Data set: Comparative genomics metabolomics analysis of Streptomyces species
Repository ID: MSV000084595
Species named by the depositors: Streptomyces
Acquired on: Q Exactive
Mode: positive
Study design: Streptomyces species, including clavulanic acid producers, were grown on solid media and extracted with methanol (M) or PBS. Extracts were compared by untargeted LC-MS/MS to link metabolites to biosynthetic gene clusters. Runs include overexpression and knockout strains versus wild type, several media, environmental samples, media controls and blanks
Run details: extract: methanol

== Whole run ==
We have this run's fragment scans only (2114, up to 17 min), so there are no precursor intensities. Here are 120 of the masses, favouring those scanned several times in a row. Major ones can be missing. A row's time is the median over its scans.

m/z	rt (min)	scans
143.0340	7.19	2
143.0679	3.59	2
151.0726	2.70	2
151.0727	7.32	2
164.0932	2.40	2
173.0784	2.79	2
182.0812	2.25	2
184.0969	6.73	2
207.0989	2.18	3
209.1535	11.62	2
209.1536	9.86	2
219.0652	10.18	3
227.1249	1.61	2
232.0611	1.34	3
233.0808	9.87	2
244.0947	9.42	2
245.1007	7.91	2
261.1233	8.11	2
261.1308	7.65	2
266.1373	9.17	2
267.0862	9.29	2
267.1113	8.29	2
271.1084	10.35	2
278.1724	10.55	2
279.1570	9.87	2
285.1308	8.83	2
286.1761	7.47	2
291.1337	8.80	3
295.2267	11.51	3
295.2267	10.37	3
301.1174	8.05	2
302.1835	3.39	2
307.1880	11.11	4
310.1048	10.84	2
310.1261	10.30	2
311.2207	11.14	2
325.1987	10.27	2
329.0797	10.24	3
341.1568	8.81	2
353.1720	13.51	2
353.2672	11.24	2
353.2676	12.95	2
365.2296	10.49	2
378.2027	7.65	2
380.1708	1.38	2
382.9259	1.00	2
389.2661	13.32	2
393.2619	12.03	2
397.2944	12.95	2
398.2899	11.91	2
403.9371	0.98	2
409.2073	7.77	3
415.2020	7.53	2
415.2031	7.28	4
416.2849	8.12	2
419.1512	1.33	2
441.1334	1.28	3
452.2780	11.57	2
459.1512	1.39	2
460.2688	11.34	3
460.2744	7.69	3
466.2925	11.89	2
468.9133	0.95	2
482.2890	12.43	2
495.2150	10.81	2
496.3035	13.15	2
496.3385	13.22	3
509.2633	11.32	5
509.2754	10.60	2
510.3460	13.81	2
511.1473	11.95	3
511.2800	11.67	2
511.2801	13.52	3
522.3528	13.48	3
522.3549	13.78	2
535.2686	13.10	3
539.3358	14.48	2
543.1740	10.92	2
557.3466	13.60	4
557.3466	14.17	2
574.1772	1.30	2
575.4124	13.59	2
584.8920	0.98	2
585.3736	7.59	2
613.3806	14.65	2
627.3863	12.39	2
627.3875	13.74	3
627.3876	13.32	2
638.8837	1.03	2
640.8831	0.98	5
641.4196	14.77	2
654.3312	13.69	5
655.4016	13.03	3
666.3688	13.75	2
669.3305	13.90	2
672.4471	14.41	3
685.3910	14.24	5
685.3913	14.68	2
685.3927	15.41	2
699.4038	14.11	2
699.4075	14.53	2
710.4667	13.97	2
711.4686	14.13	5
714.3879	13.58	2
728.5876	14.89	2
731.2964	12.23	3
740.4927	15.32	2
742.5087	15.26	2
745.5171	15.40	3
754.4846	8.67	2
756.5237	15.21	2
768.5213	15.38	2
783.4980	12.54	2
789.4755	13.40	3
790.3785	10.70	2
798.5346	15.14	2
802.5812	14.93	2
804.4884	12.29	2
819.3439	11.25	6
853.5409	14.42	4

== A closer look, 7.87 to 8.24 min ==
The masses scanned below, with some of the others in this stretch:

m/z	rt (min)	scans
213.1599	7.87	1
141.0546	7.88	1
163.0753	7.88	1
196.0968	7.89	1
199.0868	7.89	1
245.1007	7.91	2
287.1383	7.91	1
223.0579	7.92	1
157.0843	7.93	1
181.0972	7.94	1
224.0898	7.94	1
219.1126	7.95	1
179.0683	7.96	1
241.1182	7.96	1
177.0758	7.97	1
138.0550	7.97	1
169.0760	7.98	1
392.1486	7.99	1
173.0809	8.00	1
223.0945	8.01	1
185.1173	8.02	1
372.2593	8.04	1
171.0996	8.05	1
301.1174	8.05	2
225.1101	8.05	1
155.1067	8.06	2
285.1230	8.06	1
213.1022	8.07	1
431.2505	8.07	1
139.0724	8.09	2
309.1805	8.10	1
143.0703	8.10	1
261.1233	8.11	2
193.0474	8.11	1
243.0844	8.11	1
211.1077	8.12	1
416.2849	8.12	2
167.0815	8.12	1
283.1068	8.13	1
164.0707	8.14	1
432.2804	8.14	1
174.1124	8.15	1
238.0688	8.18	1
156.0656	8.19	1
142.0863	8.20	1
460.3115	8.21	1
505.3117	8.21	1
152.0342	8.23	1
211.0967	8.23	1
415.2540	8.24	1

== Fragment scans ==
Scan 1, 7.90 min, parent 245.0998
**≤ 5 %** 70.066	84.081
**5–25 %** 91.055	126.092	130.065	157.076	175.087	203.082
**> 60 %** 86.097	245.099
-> By mass alone: 126.092 C7H12NO+, 91.055 C7H7+, 86.097 C5H12N+, 84.081 C5H10N+, 70.066 C4H8N+. Commonly read as 91.055 (benzyl or tropylium), 86.097 (leucine or isoleucine immonium), though other structures fit.

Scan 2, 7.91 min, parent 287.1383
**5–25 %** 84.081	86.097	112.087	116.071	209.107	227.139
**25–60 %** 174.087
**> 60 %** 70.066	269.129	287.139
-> Likely formula C16H18N2O3 ([M+H]+, ion C16H19N2O3+). This scan alone may not settle the call.
Annotated peaks:
  70.066: C4H8N+
  84.081: C5H10N+
  86.097: C5H12N+
  116.071: C5H10NO2+
  209.107: C14H13N2+ loss of C2H6O3
  269.129: C16H17N2O2+ loss of H2O
  287.139: precursor

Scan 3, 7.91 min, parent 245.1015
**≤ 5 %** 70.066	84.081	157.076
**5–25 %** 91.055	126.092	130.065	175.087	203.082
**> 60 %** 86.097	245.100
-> By mass alone: 157.076 C10H9N2+, 130.065 C9H8N+, 126.092 C7H12NO+, 91.055 C7H7+, 86.097 C5H12N+, 84.081 C5H10N+, 70.066 C4H8N+. Commonly read as 91.055 (benzyl or tropylium), though other structures fit.

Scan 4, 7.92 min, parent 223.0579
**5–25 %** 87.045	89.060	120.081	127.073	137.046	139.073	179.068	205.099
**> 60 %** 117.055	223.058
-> Tentative formulas, best first: C9H12NaO5+ 0.23. By mass alone: 137.046 C5H5N4O+, 117.055 C5H9O3+, 89.060 C4H9O2+, 87.045 C4H7O2+.

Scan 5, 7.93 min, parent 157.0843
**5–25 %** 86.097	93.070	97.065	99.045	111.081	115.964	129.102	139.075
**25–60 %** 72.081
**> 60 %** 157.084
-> By mass alone: 111.081 C7H11O+, 99.045 C5H7O2+.

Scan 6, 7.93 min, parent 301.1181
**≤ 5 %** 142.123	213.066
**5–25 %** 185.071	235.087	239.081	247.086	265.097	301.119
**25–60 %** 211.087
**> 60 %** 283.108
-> Tentatively 3,4,5-trihydroxy-1-(9H-pyrido[3,4-b]indol-1-yl)pentan-1-one, O=C(CC(O)C(O)CO)c1nccc2c1[nH]c1ccccc12 (C16H16N2O4, [M+H]+). Likely class: Harmala alkaloids.
Annotated peaks:
  185.071: C11H9N2O+
  211.087: C13H11N2O+ loss of C3H6O3
  213.066: C12H9N2O2+ loss of C4H8O2
  235.087: C15H11N2O+
  239.081: C14H11N2O2+ loss of C2H6O2
  247.086: C16H11N2O+ loss of 3 H2O
  265.097: C16H13N2O2+ loss of 2 H2O
  283.108: C16H15N2O3+ loss of H2O
  301.119: precursor
Structure candidates for C16H16N2O4 [M+H]+, most likely first:
  3,4,5-trihydroxy-1-(9H-pyrido[3,4-b]indol-1-yl)pentan-1-one, O=C(CC(O)C(O)CO)c1nccc2c1[nH]c1ccccc12, p=63%
  3,4,5-trihydroxy-2-(9H-pyrido[3,4-b]indol-1-yl)pentanal, O=CC(c1nccc2c1[nH]c1ccccc12)C(O)C(O)CO, p=3%
  none of these, p=34%

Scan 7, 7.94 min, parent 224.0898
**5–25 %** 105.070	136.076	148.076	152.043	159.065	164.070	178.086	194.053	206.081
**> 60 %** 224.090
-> Losses from the precursor: H2O to 206.081, C2H4O2 to 164.070.

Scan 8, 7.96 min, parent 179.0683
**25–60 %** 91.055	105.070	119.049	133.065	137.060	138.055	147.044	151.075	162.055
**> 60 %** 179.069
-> By mass alone: 138.055 C7H8NO2+.

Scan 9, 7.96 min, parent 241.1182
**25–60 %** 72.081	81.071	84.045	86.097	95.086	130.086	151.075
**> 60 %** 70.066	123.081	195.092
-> Ion formula probably C11H17N2O4+.
Annotated peaks:
  70.066: C4H8N+
  72.081: C4H10N+
  81.071: C6H9+
  84.045: C4H6NO+
  86.097: C5H12N+
  95.086: C7H11+
  123.081: C8H11O+
  130.086: C6H12NO2+
  151.075: C9H11O2+ loss of C2H6N2O2

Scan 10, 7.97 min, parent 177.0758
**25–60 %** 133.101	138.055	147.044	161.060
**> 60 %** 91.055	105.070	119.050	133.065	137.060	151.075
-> Ion formula probably C7H13O5+. Another ion of the same compound would help confirm this. Some main peaks are unassigned, so the spectrum may be mixed.

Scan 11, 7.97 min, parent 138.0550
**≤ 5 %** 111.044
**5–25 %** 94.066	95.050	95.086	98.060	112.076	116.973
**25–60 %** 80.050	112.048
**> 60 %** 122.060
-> Composition C7H8NO2+; not identified further.

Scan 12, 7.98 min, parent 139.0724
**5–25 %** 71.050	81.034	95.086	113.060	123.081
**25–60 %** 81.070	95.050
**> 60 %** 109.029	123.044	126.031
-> Ion formula probably C6H12NaO2+. Possibly formed in the source. Some main peaks are unassigned, so the spectrum may be mixed.

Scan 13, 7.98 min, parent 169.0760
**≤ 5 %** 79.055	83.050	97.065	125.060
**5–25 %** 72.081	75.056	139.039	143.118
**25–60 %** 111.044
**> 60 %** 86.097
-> Ion formula probably C11H9N2+. Possibly formed in the source. Some main peaks are unassigned, so the spectrum may be mixed.

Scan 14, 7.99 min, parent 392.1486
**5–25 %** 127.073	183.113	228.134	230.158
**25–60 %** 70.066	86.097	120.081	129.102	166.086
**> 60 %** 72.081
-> Ion formula probably C15H26N3O7S+. This spectrum alone may not be enough to confirm it.
Annotated peaks:
  70.066: C4H8N+
  72.081: C4H10N+
  86.097: C5H12N+
  120.081: C8H10N+
  129.102: C6H13N2O+
  166.086: C9H12NO2+
  183.113: C9H15N2O2+
  228.134: C10H18N3O3+
  230.158: C12H24NOS+

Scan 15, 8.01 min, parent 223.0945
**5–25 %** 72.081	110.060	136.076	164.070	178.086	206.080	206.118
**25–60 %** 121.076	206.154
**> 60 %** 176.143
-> By mass alone: 121.076 C7H9N2+, 72.081 C4H10N+.

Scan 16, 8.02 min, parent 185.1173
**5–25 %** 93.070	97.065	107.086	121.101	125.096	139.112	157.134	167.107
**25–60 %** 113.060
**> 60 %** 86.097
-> Losses from the precursor: H2O to 167.107, CH2O2 to 139.112, C2H4O2 to 125.096, CH2O2 + H2O to 121.101. By mass alone: 139.112 C9H15O+, 125.096 C8H13O+, 121.101 C9H13+, 113.060 C6H9O2+, 107.086 C8H11+, 97.065 C6H9O+, 93.070 C7H9+.

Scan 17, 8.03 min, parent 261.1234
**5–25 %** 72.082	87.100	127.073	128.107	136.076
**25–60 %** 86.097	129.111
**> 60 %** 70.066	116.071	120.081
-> [M+H]+ of C14H16N2O3; a weak lead is cyclo(tyrosyl-prolyl), O=C1NC(Cc2ccc(O)cc2)C(=O)N2CCCC12 or something close to it. Likely class: Carboxylic acids and derivatives.
Annotated peaks:
  70.066: C4H8N+
  72.082: C4H10N+
  86.097: C5H12N+
  116.071: C5H10NO2+
  120.081: C8H10N+
  136.076: C8H10NO+

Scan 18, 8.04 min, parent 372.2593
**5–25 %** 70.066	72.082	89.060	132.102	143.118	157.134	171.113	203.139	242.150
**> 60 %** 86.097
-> Tentative formulas, best first: C17H34N5O4+ 0.28. By mass alone: 171.113 C8H15N2O2+, 157.134 C8H17N2O+, 143.118 C7H15N2O+, 132.102 C6H14NO2+, 89.060 C4H9O2+, 86.097 C5H12N+, 72.082 C4H10N+. Commonly read as 86.097 (leucine or isoleucine immonium), though other structures fit.

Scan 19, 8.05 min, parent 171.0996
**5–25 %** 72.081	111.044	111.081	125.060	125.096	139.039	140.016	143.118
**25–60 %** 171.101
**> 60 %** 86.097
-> By mass alone: 125.060 C7H9O2+, 111.044 C6H7O2+.

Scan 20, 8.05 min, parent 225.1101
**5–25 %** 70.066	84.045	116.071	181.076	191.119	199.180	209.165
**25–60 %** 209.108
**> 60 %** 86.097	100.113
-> By mass alone: 116.071 C5H10NO2+, 86.097 C5H12N+, 70.066 C4H8N+. Commonly read as 86.097 (leucine or isoleucine immonium), 70.066 (proline immonium), though other structures fit.

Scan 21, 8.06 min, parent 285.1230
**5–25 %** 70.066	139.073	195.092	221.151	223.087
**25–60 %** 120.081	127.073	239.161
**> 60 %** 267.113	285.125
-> Likely formula C16H16N2O3 ([M+H]+, ion C16H17N2O3+). This scan alone may not settle the call.
Annotated peaks:
  70.066: C4H8N+
  120.081: C8H10N+
  195.092: C13H11N2+ loss of C3H6O3
  223.087: C14H11N2O+ loss of C2H6O2
  267.113: C16H15N2O2+ loss of H2O
  285.125: precursor

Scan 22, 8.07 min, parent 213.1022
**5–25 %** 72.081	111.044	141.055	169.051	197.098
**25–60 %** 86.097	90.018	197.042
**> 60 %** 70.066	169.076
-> Likely formula C13H12N2O ([M+H]+, ion C13H13N2O+).
Annotated peaks:
  70.066: C4H8N+
  169.076: C11H9N2+ loss of C2H4O
Structure candidates, most likely first:
  Cordysinin C, CC(O)c1nccc2c1[nH]c1ccccc12 as [M+H]+, p=7%
  Metomidate, COC(=O)c1cncn1C(C)c1ccccc1 as [M+H-H2O]+, p=4%
  none of these, p=89%

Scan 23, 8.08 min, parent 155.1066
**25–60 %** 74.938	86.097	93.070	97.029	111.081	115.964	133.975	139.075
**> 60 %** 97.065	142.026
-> By mass alone: 111.081 C7H11O+, 97.065 C6H9O+, 97.029 C5H5O2+, 93.070 C7H9+, 86.097 C5H12N+. Commonly read as 86.097 (leucine or isoleucine immonium), though other structures fit.

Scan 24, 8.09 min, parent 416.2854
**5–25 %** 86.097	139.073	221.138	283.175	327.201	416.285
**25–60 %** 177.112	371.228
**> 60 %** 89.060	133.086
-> Likely formula C18H38O9 ([M+NH4]+, ion C18H42NO9+). Likely class: Organooxygen compounds.
Annotated peaks:
  89.060: C4H9O2+
  133.086: C6H13O3+
  177.112: C8H17O4+
  221.138: C10H21O5+
  283.175: C12H27O7+
  327.201: C14H31O8+ loss of C4H11NO
  371.228: C16H35O9+ loss of C2H7N
  416.285: precursor
Structure candidates for C18H38O9 [M+NH4]+, most likely first:
  3,6,9,12,15,18,21,24-octaoxahexacosan-1-ol, CCOCCOCCOCCOCCOCCOCCOCCOCCO, p=41%
  none of these, p=59%

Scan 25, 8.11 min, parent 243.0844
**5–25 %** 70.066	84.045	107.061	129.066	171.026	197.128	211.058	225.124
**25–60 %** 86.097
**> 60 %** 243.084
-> Losses from the precursor: CH4O to 211.058. By mass alone: 107.061 C6H7N2+, 84.045 C4H6NO+, 70.066 C4H8N+. Commonly read as 84.045 (glutamate or glutamine fragment), 70.066 (proline immonium), though other structures fit.

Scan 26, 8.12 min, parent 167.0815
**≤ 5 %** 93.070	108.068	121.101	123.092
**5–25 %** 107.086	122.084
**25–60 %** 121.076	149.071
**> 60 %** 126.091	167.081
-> Likely formula C8H10N2O2 ([M+H]+, ion C8H11N2O2+).
Annotated peaks:
  93.070: C7H9+ loss of CH2N2O2
  121.076: C7H9N2+ loss of CH2O2
  122.084: C7H10N2+•
  123.092: C7H11N2+ loss of CO2
  149.071: C8H9N2O+ loss of H2O
  167.081: precursor

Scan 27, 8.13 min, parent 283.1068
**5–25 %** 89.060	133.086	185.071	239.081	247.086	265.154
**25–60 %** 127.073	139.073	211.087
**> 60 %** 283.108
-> Appears at about the same time as scan 6, and together they fit one molecule, C16H16N2O4, as [M+H]+ there and [M+H-H2O]+ here. The ion is then C16H15N2O3+.
Annotated peaks:
  185.071: C11H9N2O+ loss of C5H6O2
  211.087: C13H11N2O+ loss of C3H4O2
  239.081: C14H11N2O2+ loss of C2H4O
  247.086: C16H11N2O+ loss of 2 H2O
  283.108: precursor

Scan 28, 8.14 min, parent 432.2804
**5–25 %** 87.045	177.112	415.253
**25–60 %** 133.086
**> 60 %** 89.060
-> [M+NH4]+ of C18H38O10, probably Nonaethylene glycol, OCCOCCOCCOCCOCCOCCOCCOCCOCCO. Likely class: Organooxygen compounds.
Annotated peaks:
  87.045: C4H7O2+
  89.060: C4H9O2+ from *CCOCCO
  133.086: C6H13O3+ from *CCOCCOCCO
  177.112: C8H17O4+ from *CCOCCOCCOCCO
  415.253: C18H39O10+ loss of NH3
Structure candidates for C18H38O10 [M+NH4]+, most likely first:
  Nonaethylene glycol, OCCOCCOCCOCCOCCOCCOCCOCCOCCO, p=88%
  none of these, p=12%

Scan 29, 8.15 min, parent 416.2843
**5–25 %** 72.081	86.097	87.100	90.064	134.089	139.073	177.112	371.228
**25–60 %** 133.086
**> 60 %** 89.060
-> Ion formula probably C18H42NO9+. Likely class: Organooxygen compounds.
Annotated peaks:
  89.060: C4H9O2+
  133.086: C6H13O3+
  177.112: C8H17O4+
  371.228: C16H35O9+ loss of C2H7N

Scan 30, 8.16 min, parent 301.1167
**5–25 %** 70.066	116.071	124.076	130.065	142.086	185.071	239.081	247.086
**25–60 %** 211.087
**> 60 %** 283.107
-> Reads as metal adduct ion.

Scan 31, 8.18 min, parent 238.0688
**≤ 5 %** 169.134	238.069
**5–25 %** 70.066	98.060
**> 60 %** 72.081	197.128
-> Ion formula probably C9H13NNaO5+. Another ion of the same compound would help confirm this. Some main peaks are unassigned, so the spectrum may be mixed.

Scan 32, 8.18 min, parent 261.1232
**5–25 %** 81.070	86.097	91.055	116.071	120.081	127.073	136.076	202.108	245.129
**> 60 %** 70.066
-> Likely formula C14H16N2O3 ([M+H]+, ion C14H17N2O3+). Likely class: Carboxylic acids and derivatives.
Annotated peaks:
  70.066: C4H8N+
  81.070: C6H9+
  86.097: C5H12N+
  91.055: C7H7+
  116.071: C5H10NO2+
  120.081: C8H10N+
  136.076: C8H10NO+
Structure candidates for C14H16N2O3 [M+H]+, most likely first:
  cyclo(tyrosyl-prolyl), O=C1NC(Cc2ccc(O)cc2)C(=O)N2CCCC12, p=14%
  cyclo(-L-Phe-D-6-Hyp), O=C1C(Cc2ccccc2)N=C(O)C2(O)CCCN12, p=5%
  none of these, p=81%

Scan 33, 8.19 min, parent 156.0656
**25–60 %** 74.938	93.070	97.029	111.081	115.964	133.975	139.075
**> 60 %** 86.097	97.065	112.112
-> Ion formula probably C7H10NO3+. Another ion of the same compound would help confirm this. Some main peaks are unassigned, so the spectrum may be mixed.

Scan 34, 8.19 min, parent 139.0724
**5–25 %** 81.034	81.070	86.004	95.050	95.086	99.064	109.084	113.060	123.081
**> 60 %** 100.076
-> Not annotated.

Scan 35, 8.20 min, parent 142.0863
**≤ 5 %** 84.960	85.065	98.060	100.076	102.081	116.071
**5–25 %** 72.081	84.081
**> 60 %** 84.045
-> Composition C7H12NO2+; not identified further.
Annotated peaks:
  72.081: C4H10N+ loss of C3H2O2
  84.045: C4H6NO+ loss of C3H6O
  84.081: C5H10N+ loss of C2H2O2
  98.060: C5H8NO+ loss of C2H4O
  116.071: C5H10NO2+ loss of C2H2

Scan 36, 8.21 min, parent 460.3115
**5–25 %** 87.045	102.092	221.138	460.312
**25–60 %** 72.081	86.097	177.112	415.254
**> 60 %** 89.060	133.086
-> Ion formula probably C20H46NO10+. Likely class: Organooxygen compounds.
Annotated peaks:
  87.045: C4H7O2+
  89.060: C4H9O2+
  133.086: C6H13O3+
  177.112: C8H17O4+
  221.138: C10H21O5+
  415.254: C18H39O10+ loss of C2H7N
  460.312: precursor

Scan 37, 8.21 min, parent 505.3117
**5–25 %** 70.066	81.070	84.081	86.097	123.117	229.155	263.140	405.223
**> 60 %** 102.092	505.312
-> Tentative formulas, best first: C24H45N2O9+ 0.59. Assuming C24H45N2O9+: assigned product ions: 405.223 C18H33N2O8+, 263.140 C14H19N2O3+, 229.155 C11H21N2O3+, 123.117 C9H15+, 102.092 C5H12NO+, 86.097 C5H12N+, 84.081 C5H10N+, 81.070 C6H9+, 70.066 C4H8N+.

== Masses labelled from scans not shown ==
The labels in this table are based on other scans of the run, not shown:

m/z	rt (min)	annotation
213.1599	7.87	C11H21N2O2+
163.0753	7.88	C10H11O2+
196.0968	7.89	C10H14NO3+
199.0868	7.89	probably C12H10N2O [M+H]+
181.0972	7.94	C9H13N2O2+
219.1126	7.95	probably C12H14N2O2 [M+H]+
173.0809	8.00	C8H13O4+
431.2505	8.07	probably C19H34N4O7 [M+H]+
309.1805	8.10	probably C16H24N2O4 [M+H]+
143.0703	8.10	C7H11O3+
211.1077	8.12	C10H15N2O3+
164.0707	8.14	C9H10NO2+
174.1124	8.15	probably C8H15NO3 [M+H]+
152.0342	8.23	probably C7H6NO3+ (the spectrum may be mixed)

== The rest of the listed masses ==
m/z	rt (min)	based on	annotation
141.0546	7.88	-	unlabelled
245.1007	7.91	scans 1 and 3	unlabelled
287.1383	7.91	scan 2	probably C16H18N2O3 [M+H]+
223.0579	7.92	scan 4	unlabelled
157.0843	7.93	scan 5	unlabelled
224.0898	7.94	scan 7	unlabelled
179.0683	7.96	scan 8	unlabelled
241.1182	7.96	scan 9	tentatively C11H17N2O4+
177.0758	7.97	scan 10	tentatively C7H13O5+ (the spectrum may be mixed)
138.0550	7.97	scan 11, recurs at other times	probably C7H8NO2+ (perhaps background, or a peak's tail)
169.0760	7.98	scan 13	tentatively C11H9N2+ (the spectrum may be mixed)
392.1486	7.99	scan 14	tentatively C15H26N3O7S+
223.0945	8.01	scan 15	unlabelled
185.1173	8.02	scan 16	unlabelled
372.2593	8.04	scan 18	unlabelled
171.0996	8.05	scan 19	unlabelled
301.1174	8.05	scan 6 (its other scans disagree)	tentatively 3,4,5-trihydroxy-1-(9H-pyrido[3,4-b]indol-1-yl)pentan-1-one, C16H16N2O4 [M+H]+
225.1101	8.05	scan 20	unlabelled
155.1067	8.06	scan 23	unlabelled
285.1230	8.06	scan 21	probably C16H16N2O3 [M+H]+
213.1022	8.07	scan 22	probably C13H12N2O [M+H]+
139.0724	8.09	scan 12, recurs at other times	tentatively C6H12NaO2+ (the spectrum may be mixed) (perhaps background, or a peak's tail)
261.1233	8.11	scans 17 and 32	tentatively cyclo(tyrosyl-prolyl) or an isomer, C14H16N2O3 [M+H]+
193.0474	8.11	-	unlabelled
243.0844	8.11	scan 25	unlabelled
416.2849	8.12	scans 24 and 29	probably C18H38O9 [M+NH4]+
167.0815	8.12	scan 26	probably C8H10N2O2 [M+H]+
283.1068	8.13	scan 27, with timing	probably [M+H-H2O]+ of the molecule that gives 301.1174 (C16H16N2O4)
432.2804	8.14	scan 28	likely Nonaethylene glycol, C18H38O10 [M+NH4]+, usually a lab contaminant
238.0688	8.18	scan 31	tentatively C9H13NNaO5+ (the spectrum may be mixed)
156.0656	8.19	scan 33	tentatively C7H10NO3+ (the spectrum may be mixed)
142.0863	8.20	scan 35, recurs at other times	C7H12NO2+ (perhaps background, or a peak's tail)
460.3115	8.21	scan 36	tentatively C20H46NO10+
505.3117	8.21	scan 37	unlabelled
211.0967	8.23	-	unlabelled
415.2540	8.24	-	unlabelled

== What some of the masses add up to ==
- At 8.05 min, 2 masses probably come from one molecule, tentatively 3,4,5-trihydroxy-1-(9H-pyrido[3,4-b]indol-1-yl)pentan-1-one (C16H16N2O4): 301.1174 [M+H]+ and 283.1068 [M+H-H2O]+.